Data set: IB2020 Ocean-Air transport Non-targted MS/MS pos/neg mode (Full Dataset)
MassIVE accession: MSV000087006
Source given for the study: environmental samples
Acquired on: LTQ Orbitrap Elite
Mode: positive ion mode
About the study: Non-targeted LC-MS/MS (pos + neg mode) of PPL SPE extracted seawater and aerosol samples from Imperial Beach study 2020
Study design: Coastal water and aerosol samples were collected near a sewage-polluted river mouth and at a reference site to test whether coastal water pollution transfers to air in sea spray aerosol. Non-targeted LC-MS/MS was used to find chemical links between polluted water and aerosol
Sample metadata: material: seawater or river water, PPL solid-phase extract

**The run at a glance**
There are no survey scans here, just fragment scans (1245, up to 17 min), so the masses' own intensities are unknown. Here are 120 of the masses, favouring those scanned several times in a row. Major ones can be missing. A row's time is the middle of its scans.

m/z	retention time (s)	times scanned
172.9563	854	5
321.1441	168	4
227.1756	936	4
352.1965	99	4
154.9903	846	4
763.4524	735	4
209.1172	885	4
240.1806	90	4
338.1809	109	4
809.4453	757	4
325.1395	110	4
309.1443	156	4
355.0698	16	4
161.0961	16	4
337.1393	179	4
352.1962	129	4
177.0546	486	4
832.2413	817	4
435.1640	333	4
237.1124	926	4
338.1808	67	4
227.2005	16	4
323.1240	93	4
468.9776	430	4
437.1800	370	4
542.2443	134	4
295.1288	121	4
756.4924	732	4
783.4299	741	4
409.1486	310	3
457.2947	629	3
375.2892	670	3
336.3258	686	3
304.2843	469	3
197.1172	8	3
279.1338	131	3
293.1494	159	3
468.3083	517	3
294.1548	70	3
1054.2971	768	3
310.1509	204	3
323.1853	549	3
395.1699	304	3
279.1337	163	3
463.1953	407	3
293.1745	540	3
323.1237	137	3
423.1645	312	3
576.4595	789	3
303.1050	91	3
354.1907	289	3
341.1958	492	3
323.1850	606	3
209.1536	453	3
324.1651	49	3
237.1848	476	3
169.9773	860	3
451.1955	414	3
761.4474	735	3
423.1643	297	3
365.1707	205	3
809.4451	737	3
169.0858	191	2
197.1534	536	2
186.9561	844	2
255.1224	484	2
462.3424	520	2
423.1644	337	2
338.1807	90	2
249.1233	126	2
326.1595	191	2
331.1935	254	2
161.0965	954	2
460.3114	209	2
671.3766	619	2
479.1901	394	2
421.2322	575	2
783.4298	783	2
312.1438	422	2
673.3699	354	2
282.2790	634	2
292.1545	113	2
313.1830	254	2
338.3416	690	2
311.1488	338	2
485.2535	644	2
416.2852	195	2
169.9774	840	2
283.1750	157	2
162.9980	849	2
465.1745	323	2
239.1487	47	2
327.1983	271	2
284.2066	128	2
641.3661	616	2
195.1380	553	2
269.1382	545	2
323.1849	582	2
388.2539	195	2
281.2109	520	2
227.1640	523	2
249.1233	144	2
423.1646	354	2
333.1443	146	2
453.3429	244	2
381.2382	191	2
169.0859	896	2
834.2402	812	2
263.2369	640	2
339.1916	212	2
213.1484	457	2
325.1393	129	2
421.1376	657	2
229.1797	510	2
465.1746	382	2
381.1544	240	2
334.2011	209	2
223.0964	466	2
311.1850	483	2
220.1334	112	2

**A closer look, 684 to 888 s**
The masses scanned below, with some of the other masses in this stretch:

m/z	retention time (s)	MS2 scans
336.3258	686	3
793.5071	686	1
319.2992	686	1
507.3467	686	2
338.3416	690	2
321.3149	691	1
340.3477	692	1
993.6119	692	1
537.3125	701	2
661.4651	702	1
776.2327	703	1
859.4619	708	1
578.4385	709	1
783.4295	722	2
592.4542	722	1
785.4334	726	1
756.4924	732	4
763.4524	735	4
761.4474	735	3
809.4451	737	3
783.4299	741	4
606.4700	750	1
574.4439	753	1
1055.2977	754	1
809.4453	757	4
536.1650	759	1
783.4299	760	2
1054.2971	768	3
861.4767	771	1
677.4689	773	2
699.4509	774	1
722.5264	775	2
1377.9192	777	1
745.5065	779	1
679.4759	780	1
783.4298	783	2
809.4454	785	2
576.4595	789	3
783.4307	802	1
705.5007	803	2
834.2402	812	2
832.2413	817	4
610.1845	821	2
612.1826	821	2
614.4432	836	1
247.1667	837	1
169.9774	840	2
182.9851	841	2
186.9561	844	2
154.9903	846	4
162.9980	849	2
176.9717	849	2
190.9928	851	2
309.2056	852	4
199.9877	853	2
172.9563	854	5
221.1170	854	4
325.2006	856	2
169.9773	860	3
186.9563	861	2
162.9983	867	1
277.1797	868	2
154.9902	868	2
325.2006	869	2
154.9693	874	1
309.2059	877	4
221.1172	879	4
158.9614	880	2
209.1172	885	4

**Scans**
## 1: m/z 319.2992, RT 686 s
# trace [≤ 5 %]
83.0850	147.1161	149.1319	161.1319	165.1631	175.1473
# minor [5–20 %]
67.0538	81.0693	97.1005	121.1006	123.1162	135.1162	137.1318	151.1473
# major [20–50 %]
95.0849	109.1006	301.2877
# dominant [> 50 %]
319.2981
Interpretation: Ion formula C22H39O+; adduct and structure open.
Annotated peaks:
67.0538 C5H7+
81.0693 C6H9+
83.0850 C6H11+
95.0849 C7H11+
97.1005 C7H13+
109.1006 C8H13+
121.1006 C9H13+ loss of C13H26O
123.1162 C9H15+ loss of C13H24O
135.1162 C10H15+ loss of C12H24O
137.1318 C10H17+ loss of C12H22O
147.1161 C11H15+ loss of C11H24O
149.1319 C11H17+ loss of C11H22O
151.1473 C11H19+ loss of C11H20O
161.1319 C12H17+ loss of C10H22O
165.1631 C12H21+ loss of C10H18O
175.1473 C13H19+ loss of C9H20O
301.2877 C22H37+ loss of H2O
319.2981 C22H39O+ (precursor)

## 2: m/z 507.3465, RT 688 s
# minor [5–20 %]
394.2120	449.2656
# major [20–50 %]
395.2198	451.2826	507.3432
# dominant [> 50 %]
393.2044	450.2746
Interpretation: Precursor ion composition C33H47O4+; no structure assigned.
Annotated peaks:
393.2044 C25H29O4+ loss of C8H18
395.2198 C25H31O4+ loss of C8H16
449.2656 C29H37O4+ loss of C4H10
450.2746 C29H38O4+•
451.2826 C29H39O4+ loss of C4H8
507.3432 C33H47O4+ (precursor)

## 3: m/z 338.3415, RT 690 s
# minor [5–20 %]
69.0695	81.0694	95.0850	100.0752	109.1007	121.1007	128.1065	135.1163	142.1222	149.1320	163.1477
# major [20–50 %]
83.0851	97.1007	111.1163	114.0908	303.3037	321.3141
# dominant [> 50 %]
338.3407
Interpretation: C22H43NO, seen as [M+H]+: FA 22:1 amide.
Annotated peaks:
69.0695 C5H9+
81.0694 C6H9+
83.0851 C6H11+
95.0850 C7H11+
97.1007 C7H13+
100.0752 C5H10NO+
109.1007 C8H13+
111.1163 C8H15+
114.0908 C6H12NO+
121.1007 C9H13+
128.1065 C7H14NO+
135.1163 C10H15+
142.1222 C8H16NO+ loss of C14H28
149.1320 C11H17+
163.1477 C12H19+
303.3037 C22H39+ loss of H2O + NH3
321.3141 C22H41O+ loss of NH3
338.3407 C22H44NO+ (precursor)

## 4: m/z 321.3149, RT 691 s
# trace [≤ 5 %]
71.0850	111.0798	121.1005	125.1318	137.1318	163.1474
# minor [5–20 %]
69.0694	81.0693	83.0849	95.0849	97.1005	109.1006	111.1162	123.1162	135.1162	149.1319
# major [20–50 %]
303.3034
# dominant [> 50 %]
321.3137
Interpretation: Comes out with scan 3, and together they fit one molecule, C22H43NO, as [M+H]+ there and [M+H-NH3]+ here. The ion is then C22H41O+.
Annotated peaks:
69.0694 C5H9+
71.0850 C5H11+
81.0693 C6H9+
83.0849 C6H11+
95.0849 C7H11+
97.1005 C7H13+
109.1006 C8H13+
111.0798 C7H11O+
111.1162 C8H15+
121.1005 C9H13+
123.1162 C9H15+ loss of C13H26O
125.1318 C9H17+ loss of C13H24O
135.1162 C10H15+ loss of C12H26O
137.1318 C10H17+ loss of C12H24O
149.1319 C11H17+ loss of C11H24O
163.1474 C12H19+ loss of C10H22O
303.3034 C22H39+ loss of H2O
321.3137 C22H41O+ (precursor)

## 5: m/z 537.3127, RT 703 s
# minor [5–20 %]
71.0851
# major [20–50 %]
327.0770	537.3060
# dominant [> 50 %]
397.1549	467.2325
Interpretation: Ion C33H46O4P+, likely [M+H]+ of C33H45O4P; structure open. Likely class: Organic phosphoric acids and derivatives.
Possible structures for C33H45O4P [M+H]+ (probability):
tris[4-(2-methylbutan-2-yl)phenyl] phosphate, CCC(C)(C)c1ccc(OP(=O)(Oc2ccc(C(C)(C)CC)cc2)Oc2ccc(C(C)(C)CC)cc2)cc1, p=0.49
tris[2-(2-methylbutan-2-yl)phenyl] phosphate, CCC(C)(C)c1ccccc1OP(=O)(Oc1ccccc1C(C)(C)CC)Oc1ccccc1C(C)(C)CC, p=0.05
other, p=0.46
Annotated peaks:
71.0851 C5H11+
327.0770 C18H16O4P+
397.1549 C23H26O4P+ loss of C10H20
467.2325 C28H36O4P+ loss of C5H10
537.3060 C33H46O4P+ (precursor)

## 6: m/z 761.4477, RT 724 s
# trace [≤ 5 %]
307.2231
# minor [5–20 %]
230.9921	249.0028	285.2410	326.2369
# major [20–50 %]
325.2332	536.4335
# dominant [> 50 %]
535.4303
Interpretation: A weak lead: SQDG 28:0, C37H70O12S, [M+Na]+.
Annotated peaks:
285.2410 C17H33O3+
307.2231 C17H32NaO3+
325.2332 C17H34NaO4+
535.4303 C31H60NaO5+

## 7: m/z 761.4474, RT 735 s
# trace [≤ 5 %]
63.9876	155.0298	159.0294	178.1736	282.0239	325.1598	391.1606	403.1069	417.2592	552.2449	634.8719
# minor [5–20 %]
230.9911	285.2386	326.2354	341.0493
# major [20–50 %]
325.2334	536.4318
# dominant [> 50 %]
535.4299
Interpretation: A weak lead: SQDG 28:0, C37H70O12S, [M+Na]+.
Annotated peaks:
325.1598 C21H25OS+
325.2334 C17H34NaO4+
391.1606 C14H31O10S+

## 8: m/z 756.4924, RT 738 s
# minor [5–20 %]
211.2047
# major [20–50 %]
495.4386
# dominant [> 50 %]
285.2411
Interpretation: This mass peaks at the same time as that of scan 6, and the two masses fit one molecule, C37H70O12S, as [M+Na]+ there and [M+NH4]+ here. SQDG 14:0_14:0, C37H70O12S, [M+NH4]+; sulfoquinovosyldiacylglycerol by its class-specific fragments. Branching and the place of the chain on the backbone are not determined.
Annotated peaks:
211.2047 C14H27O+
285.2411 C17H33O3+
495.4386 C31H59O4+

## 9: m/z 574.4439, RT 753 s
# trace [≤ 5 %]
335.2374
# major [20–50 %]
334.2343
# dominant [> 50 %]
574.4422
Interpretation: Ion C33H61NNaO5+, likely [M+Na]+ of C33H61NO5; structure open. Likely class: Carboxylic acids and derivatives.
Possible structures for C33H61NO5 [M+Na]+ (probability):
CC(C)CCCCCCCC=CCCC(=O)OC(CCCCCCCCCCC(C)C)CC(=O)NCC(=O)O, p=0.24
2-[8-[(Z)-pentadec-9-enoyl]oxyhexadecanoylamino]acetic acid, CCCCCC=CCCCCCCCC(=O)OC(CCCCCCCC)CCCCCCC(=O)NCC(=O)O, p=0.13
other, p=0.63
Annotated peaks:
334.2343 C18H33NNaO3+
574.4422 C33H61NNaO5+ (precursor)

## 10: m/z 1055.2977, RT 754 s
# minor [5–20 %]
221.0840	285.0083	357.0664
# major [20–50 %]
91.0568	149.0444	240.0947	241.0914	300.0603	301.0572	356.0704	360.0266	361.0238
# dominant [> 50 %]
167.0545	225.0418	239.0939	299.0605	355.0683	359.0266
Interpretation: Reads as siloxane background ion.

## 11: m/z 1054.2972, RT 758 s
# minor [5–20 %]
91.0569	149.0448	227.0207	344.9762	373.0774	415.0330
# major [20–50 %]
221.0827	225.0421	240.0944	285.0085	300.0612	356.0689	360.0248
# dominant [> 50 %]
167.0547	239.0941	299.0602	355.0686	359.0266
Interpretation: Reads as siloxane background ion.

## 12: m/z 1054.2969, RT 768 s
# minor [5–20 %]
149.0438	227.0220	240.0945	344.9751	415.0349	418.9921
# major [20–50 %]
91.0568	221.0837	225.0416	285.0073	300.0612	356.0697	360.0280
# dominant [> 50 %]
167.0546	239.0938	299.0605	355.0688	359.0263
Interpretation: Reads as siloxane background ion.

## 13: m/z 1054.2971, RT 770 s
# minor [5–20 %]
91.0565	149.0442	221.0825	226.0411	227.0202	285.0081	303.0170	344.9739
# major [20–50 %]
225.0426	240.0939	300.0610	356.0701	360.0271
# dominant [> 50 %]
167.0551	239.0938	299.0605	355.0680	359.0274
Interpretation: Reads as siloxane background ion.

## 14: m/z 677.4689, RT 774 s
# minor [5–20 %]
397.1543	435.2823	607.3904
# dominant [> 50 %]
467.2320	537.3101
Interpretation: Ion formula probably C43H66O4P+.
Possible structures for C43H65O4P [M+H]+ (probability):
CCC(C)(C)c1ccc(OP(=O)(Oc2ccc(C(C)(C)CC)cc2C(C)(C)CC)Oc2ccc(C(C)(C)CC)cc2C(C)(C)CC)cc1 (in silico), p=0.17
other, p=0.83
Annotated peaks:
397.1543 C23H26O4P+
467.2320 C28H36O4P+
537.3101 C33H46O4P+ loss of C10H20
607.3904 C38H56O4P+ loss of C5H10

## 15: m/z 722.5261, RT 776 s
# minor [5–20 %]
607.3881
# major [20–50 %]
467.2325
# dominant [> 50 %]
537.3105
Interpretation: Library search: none. Tentative formulas, best first: C45H73NO4P+, score 0.12.

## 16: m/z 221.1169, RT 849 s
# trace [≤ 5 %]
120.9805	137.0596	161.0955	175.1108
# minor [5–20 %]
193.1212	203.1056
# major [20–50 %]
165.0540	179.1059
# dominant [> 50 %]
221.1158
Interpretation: Ion formula C13H17O3+; adduct and structure open.
Annotated peaks:
137.0596 C8H9O2+ loss of C5H8O
161.0955 C11H13O+ loss of C2H4O2
165.0540 C9H9O3+ loss of C4H8
175.1108 C12H15O+ loss of CH2O2
179.1059 C11H15O2+ loss of C2H2O
193.1212 C12H17O2+ loss of CO
203.1056 C13H15O2+ loss of H2O
221.1158 C13H17O3+ (precursor)

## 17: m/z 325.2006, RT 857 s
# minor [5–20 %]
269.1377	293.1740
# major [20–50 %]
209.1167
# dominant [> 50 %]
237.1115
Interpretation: Ion C18H29O5+, likely [M+H]+ of C18H28O5; structure open.
Annotated peaks:
209.1167 C12H17O3+ loss of C6H12O2
237.1115 C13H17O4+ loss of C5H12O
269.1377 C14H21O5+ loss of C4H8
293.1740 C17H25O4+ loss of CH4O

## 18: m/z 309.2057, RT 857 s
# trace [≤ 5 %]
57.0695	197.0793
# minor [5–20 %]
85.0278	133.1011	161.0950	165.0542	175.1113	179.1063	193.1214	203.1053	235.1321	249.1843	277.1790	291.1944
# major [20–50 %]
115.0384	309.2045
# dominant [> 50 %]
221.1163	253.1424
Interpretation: Ion formula C18H29O4+; adduct and structure open.
Annotated peaks:
57.0695 C4H9+
85.0278 C4H5O2+
115.0384 C5H7O3+ loss of C13H22O
133.1011 C10H13+ loss of C8H16O4
161.0950 C11H13O+ loss of C7H16O3
165.0542 C9H9O3+ loss of C9H20O
175.1113 C12H15O+ loss of C6H14O3
179.1063 C11H15O2+ loss of C7H14O2
193.1214 C12H17O2+ loss of C6H12O2
197.0793 C10H13O4+ loss of C8H16
221.1163 C13H17O3+ loss of C5H12O
235.1321 C14H19O3+ loss of C4H10O
249.1843 C16H25O2+ loss of C2H4O2
253.1424 C14H21O4+ loss of C4H8
277.1790 C17H25O3+ loss of CH4O
291.1944 C18H27O3+ loss of H2O
309.2045 C18H29O4+ (precursor)

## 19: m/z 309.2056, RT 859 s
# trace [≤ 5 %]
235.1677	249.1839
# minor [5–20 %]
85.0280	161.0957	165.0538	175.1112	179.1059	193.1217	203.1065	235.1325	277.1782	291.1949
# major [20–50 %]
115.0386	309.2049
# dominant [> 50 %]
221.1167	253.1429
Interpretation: Ion formula C18H29O4+; adduct and structure open.
Annotated peaks:
85.0280 C4H5O2+
115.0386 C5H7O3+ loss of C13H22O
161.0957 C11H13O+ loss of C7H16O3
165.0538 C9H9O3+ loss of C9H20O
175.1112 C12H15O+ loss of C6H14O3
179.1059 C11H15O2+ loss of C7H14O2
193.1217 C12H17O2+ loss of C6H12O2
221.1167 C13H17O3+ loss of C5H12O
235.1325 C14H19O3+ loss of C4H10O
235.1677 C15H23O2+ loss of C3H6O2
249.1839 C16H25O2+ loss of C2H4O2
253.1429 C14H21O4+ loss of C4H8
277.1782 C17H25O3+ loss of CH4O
291.1949 C18H27O3+ loss of H2O
309.2049 C18H29O4+ (precursor)

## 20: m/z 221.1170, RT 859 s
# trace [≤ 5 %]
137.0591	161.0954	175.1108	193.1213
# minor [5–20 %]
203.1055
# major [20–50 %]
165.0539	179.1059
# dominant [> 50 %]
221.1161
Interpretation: Ion formula C13H17O3+; adduct and structure open.
Annotated peaks:
137.0591 C8H9O2+ loss of C5H8O
161.0954 C11H13O+ loss of C2H4O2
165.0539 C9H9O3+ loss of C4H8
175.1108 C12H15O+ loss of CH2O2
179.1059 C11H15O2+ loss of C2H2O
193.1213 C12H17O2+ loss of CO
203.1055 C13H15O2+ loss of H2O
221.1161 C13H17O3+ (precursor)

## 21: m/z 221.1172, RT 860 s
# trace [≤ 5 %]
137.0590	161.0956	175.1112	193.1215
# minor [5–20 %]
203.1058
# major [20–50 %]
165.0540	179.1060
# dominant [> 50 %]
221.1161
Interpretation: Ion formula C13H17O3+; adduct and structure open.
Annotated peaks:
137.0590 C8H9O2+ loss of C5H8O
161.0956 C11H13O+ loss of C2H4O2
165.0540 C9H9O3+ loss of C4H8
175.1112 C12H15O+ loss of CH2O2
179.1060 C11H15O2+ loss of C2H2O
193.1215 C12H17O2+ loss of CO
203.1058 C13H15O2+ loss of H2O
221.1161 C13H17O3+ (precursor)

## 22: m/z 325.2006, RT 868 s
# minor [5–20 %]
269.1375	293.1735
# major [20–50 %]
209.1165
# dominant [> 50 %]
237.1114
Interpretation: Ion formula probably C18H29O5+.
Annotated peaks:
209.1165 C12H17O3+ loss of C6H12O2
237.1114 C13H17O4+ loss of C5H12O
269.1375 C14H21O5+ loss of C4H8
293.1735 C17H25O4+ loss of CH4O

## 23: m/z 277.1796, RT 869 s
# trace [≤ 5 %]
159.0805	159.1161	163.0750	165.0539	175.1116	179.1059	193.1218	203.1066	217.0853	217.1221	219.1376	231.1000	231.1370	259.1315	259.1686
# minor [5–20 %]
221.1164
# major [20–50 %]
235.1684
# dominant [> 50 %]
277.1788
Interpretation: Ion formula C17H25O3+; adduct and structure open.
Annotated peaks:
159.0805 C11H11O+ loss of C6H14O2
159.1161 C12H15+ loss of C5H10O3
163.0750 C10H11O2+ loss of C7H14O
165.0539 C9H9O3+ loss of C8H16
175.1116 C12H15O+ loss of C5H10O2
179.1059 C11H15O2+ loss of C6H10O
193.1218 C12H17O2+ loss of C5H8O
203.1066 C13H15O2+ loss of C4H10O
217.1221 C14H17O2+ loss of C3H8O
219.1376 C14H19O2+ loss of C3H6O
221.1164 C13H17O3+ loss of C4H8
231.1370 C15H19O2+ loss of C2H6O
235.1684 C15H23O2+ loss of C2H2O
259.1686 C17H23O2+ loss of H2O
277.1788 C17H25O3+ (precursor)

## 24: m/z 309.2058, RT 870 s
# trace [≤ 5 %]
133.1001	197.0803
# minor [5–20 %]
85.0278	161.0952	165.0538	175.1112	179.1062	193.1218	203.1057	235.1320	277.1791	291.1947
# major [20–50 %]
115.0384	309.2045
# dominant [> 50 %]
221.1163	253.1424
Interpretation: Ion formula C18H29O4+; adduct and structure open.
Annotated peaks:
85.0278 C4H5O2+
115.0384 C5H7O3+ loss of C13H22O
133.1001 C10H13+ loss of C8H16O4
161.0952 C11H13O+ loss of C7H16O3
165.0538 C9H9O3+ loss of C9H20O
175.1112 C12H15O+ loss of C6H14O3
179.1062 C11H15O2+ loss of C7H14O2
193.1218 C12H17O2+ loss of C6H12O2
197.0803 C10H13O4+ loss of C8H16
221.1163 C13H17O3+ loss of C5H12O
235.1320 C14H19O3+ loss of C4H10O
253.1424 C14H21O4+ loss of C4H8
277.1791 C17H25O3+ loss of CH4O
291.1947 C18H27O3+ loss of H2O
309.2045 C18H29O4+ (precursor)

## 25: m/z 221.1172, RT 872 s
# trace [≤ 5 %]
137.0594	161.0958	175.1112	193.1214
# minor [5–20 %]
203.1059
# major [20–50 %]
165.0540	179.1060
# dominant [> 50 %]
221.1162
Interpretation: Ion formula C13H17O3+; adduct and structure open.
Annotated peaks:
137.0594 C8H9O2+ loss of C5H8O
161.0958 C11H13O+ loss of C2H4O2
165.0540 C9H9O3+ loss of C4H8
175.1112 C12H15O+ loss of CH2O2
179.1060 C11H15O2+ loss of C2H2O
193.1214 C12H17O2+ loss of CO
203.1059 C13H15O2+ loss of H2O
221.1162 C13H17O3+ (precursor)

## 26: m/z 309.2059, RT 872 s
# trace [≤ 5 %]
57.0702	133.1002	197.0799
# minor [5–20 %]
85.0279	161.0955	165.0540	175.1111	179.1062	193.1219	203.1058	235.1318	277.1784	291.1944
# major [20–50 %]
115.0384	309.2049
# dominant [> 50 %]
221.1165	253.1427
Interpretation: Ion formula C18H29O4+; adduct and structure open.
Annotated peaks:
57.0702 C4H9+
85.0279 C4H5O2+
115.0384 C5H7O3+ loss of C13H22O
133.1002 C10H13+ loss of C8H16O4
161.0955 C11H13O+ loss of C7H16O3
165.0540 C9H9O3+ loss of C9H20O
175.1111 C12H15O+ loss of C6H14O3
179.1062 C11H15O2+ loss of C7H14O2
193.1219 C12H17O2+ loss of C6H12O2
197.0799 C10H13O4+ loss of C8H16
221.1165 C13H17O3+ loss of C5H12O
235.1318 C14H19O3+ loss of C4H10O
253.1427 C14H21O4+ loss of C4H8
277.1784 C17H25O3+ loss of CH4O
291.1944 C18H27O3+ loss of H2O
309.2049 C18H29O4+ (precursor)

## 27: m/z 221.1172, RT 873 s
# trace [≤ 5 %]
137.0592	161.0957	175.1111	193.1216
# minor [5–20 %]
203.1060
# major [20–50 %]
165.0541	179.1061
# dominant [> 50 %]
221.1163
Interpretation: Ion formula C13H17O3+; adduct and structure open.
Annotated peaks:
137.0592 C8H9O2+ loss of C5H8O
161.0957 C11H13O+ loss of C2H4O2
165.0541 C9H9O3+ loss of C4H8
175.1111 C12H15O+ loss of CH2O2
179.1061 C11H15O2+ loss of C2H2O
193.1216 C12H17O2+ loss of CO
203.1060 C13H15O2+ loss of H2O
221.1163 C13H17O3+ (precursor)

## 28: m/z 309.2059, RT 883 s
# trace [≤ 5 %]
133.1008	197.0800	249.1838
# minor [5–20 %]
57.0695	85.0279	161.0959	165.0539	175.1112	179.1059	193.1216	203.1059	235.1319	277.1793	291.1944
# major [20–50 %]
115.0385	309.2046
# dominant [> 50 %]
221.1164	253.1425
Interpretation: Ion formula C18H29O4+; adduct and structure open.
Annotated peaks:
57.0695 C4H9+
85.0279 C4H5O2+
115.0385 C5H7O3+ loss of C13H22O
133.1008 C10H13+ loss of C8H16O4
161.0959 C11H13O+ loss of C7H16O3
165.0539 C9H9O3+ loss of C9H20O
175.1112 C12H15O+ loss of C6H14O3
179.1059 C11H15O2+ loss of C7H14O2
193.1216 C12H17O2+ loss of C6H12O2
197.0800 C10H13O4+ loss of C8H16
221.1164 C13H17O3+ loss of C5H12O
235.1319 C14H19O3+ loss of C4H10O
249.1838 C16H25O2+ loss of C2H4O2
253.1425 C14H21O4+ loss of C4H8
277.1793 C17H25O3+ loss of CH4O
291.1944 C18H27O3+ loss of H2O
309.2046 C18H29O4+ (precursor)

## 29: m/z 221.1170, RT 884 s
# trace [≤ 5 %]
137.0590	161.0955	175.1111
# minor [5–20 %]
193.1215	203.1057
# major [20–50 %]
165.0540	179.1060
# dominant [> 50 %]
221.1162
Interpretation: Ion formula C13H17O3+; adduct and structure open.
Annotated peaks:
137.0590 C8H9O2+ loss of C5H8O
161.0955 C11H13O+ loss of C2H4O2
165.0540 C9H9O3+ loss of C4H8
175.1111 C12H15O+ loss of CH2O2
179.1060 C11H15O2+ loss of C2H2O
193.1215 C12H17O2+ loss of CO
203.1057 C13H15O2+ loss of H2O
221.1162 C13H17O3+ (precursor)

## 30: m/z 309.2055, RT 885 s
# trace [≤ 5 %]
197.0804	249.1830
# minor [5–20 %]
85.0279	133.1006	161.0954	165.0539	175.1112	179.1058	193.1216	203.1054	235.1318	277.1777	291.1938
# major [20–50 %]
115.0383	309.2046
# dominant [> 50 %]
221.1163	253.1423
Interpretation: Ion formula C18H29O4+; adduct and structure open.
Annotated peaks:
85.0279 C4H5O2+
115.0383 C5H7O3+ loss of C13H22O
133.1006 C10H13+ loss of C8H16O4
161.0954 C11H13O+ loss of C7H16O3
165.0539 C9H9O3+ loss of C9H20O
175.1112 C12H15O+ loss of C6H14O3
179.1058 C11H15O2+ loss of C7H14O2
193.1216 C12H17O2+ loss of C6H12O2
197.0804 C10H13O4+ loss of C8H16
221.1163 C13H17O3+ loss of C5H12O
235.1318 C14H19O3+ loss of C4H10O
249.1830 C16H25O2+ loss of C2H4O2
253.1423 C14H21O4+ loss of C4H8
291.1938 C18H27O3+ loss of H2O
309.2046 C18H29O4+ (precursor)

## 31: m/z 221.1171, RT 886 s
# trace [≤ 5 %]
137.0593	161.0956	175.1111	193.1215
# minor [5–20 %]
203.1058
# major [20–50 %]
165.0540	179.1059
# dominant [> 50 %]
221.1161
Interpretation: Ion formula C13H17O3+; adduct and structure open.
Annotated peaks:
137.0593 C8H9O2+ loss of C5H8O
161.0956 C11H13O+ loss of C2H4O2
165.0540 C9H9O3+ loss of C4H8
175.1111 C12H15O+ loss of CH2O2
179.1059 C11H15O2+ loss of C2H2O
193.1215 C12H17O2+ loss of CO
203.1058 C13H15O2+ loss of H2O
221.1161 C13H17O3+ (precursor)

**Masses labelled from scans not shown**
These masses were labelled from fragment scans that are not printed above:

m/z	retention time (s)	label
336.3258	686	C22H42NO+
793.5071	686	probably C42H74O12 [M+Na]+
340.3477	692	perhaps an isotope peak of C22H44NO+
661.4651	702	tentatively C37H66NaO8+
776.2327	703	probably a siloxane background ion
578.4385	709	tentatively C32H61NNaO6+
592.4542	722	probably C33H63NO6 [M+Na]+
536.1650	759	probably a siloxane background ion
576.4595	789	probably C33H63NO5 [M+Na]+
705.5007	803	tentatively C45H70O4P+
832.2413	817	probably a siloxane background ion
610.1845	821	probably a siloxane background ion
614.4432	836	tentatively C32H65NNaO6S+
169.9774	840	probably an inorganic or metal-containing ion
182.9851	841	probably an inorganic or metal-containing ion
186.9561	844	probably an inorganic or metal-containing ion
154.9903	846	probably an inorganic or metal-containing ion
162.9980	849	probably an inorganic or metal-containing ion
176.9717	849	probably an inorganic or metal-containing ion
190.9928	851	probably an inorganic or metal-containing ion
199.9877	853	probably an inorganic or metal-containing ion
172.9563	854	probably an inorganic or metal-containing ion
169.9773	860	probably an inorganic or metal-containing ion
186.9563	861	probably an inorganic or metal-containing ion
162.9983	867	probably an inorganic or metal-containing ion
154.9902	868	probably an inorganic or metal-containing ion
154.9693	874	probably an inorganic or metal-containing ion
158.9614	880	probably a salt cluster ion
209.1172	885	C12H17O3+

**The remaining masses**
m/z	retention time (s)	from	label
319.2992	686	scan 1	C22H39O+
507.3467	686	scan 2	C33H47O4+
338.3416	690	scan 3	putatively FA 22:1 amide, C22H43NO [M+H]+, usually a lab contaminant
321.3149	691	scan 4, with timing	probably [M+H-NH3]+ of the molecule that gives 338.3416 (putatively FA 22:1 amide), usually a lab contaminant
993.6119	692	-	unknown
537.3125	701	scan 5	probably C33H45O4P [M+H]+
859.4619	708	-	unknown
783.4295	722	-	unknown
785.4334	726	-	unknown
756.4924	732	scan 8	SQDG 14:0_14:0, C37H70O12S [M+NH4]+
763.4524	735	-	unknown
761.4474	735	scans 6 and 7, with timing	probably [M+Na]+ of the molecule that gives 756.4924 (SQDG 14:0_14:0)
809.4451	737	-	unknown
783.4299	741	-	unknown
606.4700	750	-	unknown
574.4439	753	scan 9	probably C33H61NO5 [M+Na]+
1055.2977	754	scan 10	probably a siloxane background ion
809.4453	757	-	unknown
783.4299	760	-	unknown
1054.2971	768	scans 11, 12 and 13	probably a siloxane background ion
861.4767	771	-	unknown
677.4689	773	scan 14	tentatively C43H66O4P+
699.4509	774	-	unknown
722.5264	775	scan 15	unknown
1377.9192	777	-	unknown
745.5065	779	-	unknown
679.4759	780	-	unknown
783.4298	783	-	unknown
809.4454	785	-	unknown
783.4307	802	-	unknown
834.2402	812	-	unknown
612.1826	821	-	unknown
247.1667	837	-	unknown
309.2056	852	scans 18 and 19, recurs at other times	C18H29O4+ (perhaps background, or a peak's tail)
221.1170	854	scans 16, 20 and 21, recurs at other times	C13H17O3+ (perhaps background, or a peak's tail)
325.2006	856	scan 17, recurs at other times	probably C18H28O5 [M+H]+ (perhaps background, or a peak's tail)
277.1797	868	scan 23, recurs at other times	C17H25O3+ (perhaps background, or a peak's tail)
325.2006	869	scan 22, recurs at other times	tentatively C18H29O5+ (perhaps background, or a peak's tail)
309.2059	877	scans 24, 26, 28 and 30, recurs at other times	C18H29O4+ (perhaps background, or a peak's tail)
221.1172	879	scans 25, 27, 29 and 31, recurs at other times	C13H17O3+ (perhaps background, or a peak's tail)

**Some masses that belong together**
- At 690 s, 2 masses probably come from one molecule, putatively FA 22:1 amide (C22H43NO), usually a lab contaminant: 338.3416 [M+H]+ and 321.3149 [M+H-NH3]+.
- At 732 s, 2 masses probably come from one molecule, SQDG 14:0_14:0 (C37H70O12S): 756.4924 [M+NH4]+ and 761.4474 [M+Na]+.